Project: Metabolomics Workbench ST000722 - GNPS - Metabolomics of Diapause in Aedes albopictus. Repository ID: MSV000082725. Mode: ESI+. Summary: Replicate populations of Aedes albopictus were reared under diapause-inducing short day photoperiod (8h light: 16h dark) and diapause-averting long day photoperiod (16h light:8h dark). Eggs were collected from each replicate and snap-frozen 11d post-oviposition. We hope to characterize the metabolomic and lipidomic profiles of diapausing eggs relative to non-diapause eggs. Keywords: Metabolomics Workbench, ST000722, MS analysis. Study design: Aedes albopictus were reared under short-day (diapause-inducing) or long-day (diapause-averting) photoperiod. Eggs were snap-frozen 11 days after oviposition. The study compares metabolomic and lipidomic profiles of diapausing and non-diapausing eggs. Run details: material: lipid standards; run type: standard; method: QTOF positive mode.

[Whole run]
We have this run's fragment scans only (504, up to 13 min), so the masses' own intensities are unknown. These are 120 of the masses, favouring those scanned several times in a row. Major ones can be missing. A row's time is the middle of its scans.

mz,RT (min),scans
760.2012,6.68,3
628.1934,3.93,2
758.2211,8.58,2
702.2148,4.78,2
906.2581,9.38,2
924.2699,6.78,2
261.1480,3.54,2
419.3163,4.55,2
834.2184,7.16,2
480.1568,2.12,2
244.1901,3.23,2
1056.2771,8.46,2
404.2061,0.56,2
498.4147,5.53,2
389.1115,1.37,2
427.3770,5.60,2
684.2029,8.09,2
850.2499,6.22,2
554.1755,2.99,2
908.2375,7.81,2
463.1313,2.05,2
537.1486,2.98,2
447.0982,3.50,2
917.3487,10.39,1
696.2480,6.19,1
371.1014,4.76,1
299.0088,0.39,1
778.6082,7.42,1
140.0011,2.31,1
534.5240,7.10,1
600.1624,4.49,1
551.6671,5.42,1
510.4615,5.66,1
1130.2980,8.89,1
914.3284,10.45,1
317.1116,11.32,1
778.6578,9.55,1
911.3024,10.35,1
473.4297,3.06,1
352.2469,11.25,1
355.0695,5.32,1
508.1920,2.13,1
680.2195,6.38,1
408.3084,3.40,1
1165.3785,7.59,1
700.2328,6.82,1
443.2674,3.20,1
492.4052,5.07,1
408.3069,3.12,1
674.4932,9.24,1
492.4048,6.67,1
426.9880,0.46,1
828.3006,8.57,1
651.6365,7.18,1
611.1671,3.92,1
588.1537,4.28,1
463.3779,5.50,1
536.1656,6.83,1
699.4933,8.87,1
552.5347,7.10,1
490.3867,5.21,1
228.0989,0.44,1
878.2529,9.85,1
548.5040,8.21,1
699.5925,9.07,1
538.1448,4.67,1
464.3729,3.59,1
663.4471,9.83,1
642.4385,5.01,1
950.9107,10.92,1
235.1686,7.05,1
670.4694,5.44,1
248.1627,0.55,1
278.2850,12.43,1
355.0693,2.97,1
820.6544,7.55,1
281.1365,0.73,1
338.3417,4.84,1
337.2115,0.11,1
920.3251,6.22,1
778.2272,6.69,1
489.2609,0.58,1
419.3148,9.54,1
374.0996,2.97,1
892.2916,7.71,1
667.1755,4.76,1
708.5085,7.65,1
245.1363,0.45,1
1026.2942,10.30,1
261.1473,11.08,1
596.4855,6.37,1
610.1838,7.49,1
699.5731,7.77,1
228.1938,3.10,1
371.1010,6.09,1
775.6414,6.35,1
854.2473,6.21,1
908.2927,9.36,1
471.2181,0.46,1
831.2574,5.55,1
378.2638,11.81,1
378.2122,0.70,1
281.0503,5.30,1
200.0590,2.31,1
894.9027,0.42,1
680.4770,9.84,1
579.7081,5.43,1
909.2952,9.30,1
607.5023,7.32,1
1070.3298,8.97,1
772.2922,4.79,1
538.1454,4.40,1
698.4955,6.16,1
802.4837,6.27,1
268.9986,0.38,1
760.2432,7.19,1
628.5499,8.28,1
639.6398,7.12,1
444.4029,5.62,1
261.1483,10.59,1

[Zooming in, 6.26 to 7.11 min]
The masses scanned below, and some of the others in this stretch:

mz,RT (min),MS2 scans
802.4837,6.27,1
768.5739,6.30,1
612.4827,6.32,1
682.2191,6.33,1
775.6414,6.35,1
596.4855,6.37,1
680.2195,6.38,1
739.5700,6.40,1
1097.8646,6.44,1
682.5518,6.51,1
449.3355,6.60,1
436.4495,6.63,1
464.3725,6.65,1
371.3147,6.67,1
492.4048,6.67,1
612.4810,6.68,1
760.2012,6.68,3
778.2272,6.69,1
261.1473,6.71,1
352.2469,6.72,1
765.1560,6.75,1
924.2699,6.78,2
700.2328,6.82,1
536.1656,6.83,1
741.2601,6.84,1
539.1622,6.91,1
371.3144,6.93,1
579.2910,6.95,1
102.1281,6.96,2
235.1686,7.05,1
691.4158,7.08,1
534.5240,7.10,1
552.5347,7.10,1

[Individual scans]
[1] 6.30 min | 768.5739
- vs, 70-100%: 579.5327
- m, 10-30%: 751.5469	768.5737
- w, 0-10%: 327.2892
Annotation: Ion C40H83NO10P+, likely [M+NH4]+ of C40H79O10P; structure open.
Peak formulas, by exact mass:
m/z 579.5327 C37H71O4+
m/z 751.5469 C40H80O10P+ (NH3 lost)
m/z 768.5737 precursor

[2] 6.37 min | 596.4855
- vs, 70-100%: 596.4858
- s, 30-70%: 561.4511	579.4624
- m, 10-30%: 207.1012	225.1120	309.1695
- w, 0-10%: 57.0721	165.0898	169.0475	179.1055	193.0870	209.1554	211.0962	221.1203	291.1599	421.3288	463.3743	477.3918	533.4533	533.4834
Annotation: Ion formula probably C35H66NO6+.
Peak formulas, by exact mass:
m/z 207.1012 C12H15O3+
m/z 211.0962 C11H15O4+
m/z 225.1120 C12H17O4+
m/z 291.1599 C17H23O4+
m/z 309.1695 C17H25O5+
m/z 477.3918 C30H53O4+
m/z 561.4511 C35H61O5+ (H2O + NH3 lost)
m/z 579.4624 C35H63O6+ (NH3 lost)
m/z 596.4858 precursor

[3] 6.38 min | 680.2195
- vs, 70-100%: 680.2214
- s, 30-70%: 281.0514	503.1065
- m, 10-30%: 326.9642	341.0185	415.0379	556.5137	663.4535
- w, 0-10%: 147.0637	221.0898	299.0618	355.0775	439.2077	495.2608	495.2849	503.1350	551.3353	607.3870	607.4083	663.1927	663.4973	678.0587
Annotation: Reads as siloxane background ion.

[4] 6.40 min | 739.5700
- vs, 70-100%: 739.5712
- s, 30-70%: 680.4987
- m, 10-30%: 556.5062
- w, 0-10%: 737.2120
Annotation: Ion C40H81N2NaO6P+, likely [M+Na]+ of C40H81N2O6P; structure open.
Peak formulas, by exact mass:
m/z 680.4987 C37H72NNaO6P+ (C3H9N lost)
m/z 739.5712 precursor

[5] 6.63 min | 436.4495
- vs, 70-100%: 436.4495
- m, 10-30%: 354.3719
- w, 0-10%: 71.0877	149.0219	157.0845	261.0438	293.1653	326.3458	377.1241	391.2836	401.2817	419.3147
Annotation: Ranked ion formulas (unconfirmed): C29H58NO+ 0.20.

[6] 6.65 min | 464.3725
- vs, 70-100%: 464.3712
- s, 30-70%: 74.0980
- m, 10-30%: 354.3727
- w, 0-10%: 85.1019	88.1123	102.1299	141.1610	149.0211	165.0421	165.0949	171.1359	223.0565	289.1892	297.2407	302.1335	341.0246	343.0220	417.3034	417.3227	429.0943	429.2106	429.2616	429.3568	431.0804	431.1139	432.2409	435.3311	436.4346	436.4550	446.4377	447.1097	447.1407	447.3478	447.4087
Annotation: Neutral losses: NH3 to 447.3478. By mass alone: 88.1123 C5H14N+.

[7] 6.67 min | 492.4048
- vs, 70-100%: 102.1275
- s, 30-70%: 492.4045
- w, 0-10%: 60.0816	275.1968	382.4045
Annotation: Ion formula probably C30H54NO4+. This scan alone may not settle the call.

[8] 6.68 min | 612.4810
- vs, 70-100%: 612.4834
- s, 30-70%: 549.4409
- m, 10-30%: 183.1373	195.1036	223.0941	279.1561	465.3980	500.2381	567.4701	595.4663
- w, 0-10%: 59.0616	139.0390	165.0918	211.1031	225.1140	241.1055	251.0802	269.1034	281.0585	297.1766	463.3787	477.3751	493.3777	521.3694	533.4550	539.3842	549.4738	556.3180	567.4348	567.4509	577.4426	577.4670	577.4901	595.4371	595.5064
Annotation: Neutral losses: H2O + NH3 to 577.4426. By mass alone: 139.0390 C7H7O3+.

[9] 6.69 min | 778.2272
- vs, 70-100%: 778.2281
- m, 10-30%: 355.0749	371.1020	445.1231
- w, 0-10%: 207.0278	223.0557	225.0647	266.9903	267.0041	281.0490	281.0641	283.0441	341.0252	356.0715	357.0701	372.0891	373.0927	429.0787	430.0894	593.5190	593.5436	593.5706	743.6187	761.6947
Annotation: Reads as siloxane background ion.

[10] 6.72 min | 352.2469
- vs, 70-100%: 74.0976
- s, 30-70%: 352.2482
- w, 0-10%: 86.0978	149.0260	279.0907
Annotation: Ion formula C20H34NO4+; adduct and structure open. This scan alone may not settle the call.

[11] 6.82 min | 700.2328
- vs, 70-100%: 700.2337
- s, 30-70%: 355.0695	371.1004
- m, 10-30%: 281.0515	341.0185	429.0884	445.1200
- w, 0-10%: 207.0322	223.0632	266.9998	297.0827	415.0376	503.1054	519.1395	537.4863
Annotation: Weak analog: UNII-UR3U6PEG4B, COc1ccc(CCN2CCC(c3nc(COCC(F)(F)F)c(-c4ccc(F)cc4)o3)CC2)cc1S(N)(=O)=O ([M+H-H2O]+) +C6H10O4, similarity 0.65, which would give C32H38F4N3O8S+.

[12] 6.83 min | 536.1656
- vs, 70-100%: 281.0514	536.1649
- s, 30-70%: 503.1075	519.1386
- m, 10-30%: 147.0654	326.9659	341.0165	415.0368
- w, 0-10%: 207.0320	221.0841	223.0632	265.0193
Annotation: Reads as siloxane background ion.

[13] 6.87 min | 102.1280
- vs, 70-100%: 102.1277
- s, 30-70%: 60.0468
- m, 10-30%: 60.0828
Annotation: Ion formula probably C6H16N+.

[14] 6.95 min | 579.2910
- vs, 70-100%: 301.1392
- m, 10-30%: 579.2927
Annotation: Ion formula probably C32H44NaO8+. This scan alone may not settle the call.

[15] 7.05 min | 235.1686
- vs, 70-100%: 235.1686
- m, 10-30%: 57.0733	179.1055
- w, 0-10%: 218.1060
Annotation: Ion formula probably C15H23O2+.

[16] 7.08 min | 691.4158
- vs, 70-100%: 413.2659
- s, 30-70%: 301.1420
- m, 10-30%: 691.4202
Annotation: Ion formula probably C40H60NaO8+.
Peak formulas, by exact mass:
m/z 413.2659 C24H38NaO4+
m/z 691.4202 precursor

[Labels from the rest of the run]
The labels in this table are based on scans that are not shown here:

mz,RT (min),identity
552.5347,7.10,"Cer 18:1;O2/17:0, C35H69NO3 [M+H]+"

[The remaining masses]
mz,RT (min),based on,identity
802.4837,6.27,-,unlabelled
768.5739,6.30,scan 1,probably C40H79O10P [M+NH4]+
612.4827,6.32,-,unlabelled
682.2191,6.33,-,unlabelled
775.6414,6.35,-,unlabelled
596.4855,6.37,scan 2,tentatively C35H66NO6+
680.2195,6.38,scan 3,probably a siloxane background ion
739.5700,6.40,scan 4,probably C40H81N2O6P [M+Na]+
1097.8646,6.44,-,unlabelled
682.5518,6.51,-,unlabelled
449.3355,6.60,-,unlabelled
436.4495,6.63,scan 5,unlabelled
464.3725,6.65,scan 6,unlabelled
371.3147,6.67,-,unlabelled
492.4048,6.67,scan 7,tentatively C30H54NO4+
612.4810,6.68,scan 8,unlabelled
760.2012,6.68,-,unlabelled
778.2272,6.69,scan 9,probably a siloxane background ion
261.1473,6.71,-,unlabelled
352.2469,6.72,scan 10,probably C20H34NO4+
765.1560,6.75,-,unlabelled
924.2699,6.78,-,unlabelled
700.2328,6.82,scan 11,unlabelled
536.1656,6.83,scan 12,probably a siloxane background ion
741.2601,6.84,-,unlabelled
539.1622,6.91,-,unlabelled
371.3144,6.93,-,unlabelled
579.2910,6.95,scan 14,tentatively C32H44NaO8+
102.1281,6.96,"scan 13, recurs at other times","tentatively C6H16N+ (perhaps background, or a peak's tail)"
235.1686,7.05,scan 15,tentatively C15H23O2+
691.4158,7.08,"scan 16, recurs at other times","tentatively C40H60NaO8+ (perhaps background, or a peak's tail)"
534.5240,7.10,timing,probably [M+H-H2O]+ of the molecule that gives 552.5347 (Cer 18:1;O2/17:0)

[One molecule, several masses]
- At 7.10 min, 2 masses probably come from one molecule, Cer 18:1;O2/17:0 (C35H69NO3): 552.5347 [M+H]+ and 534.5240 [M+H-H2O]+.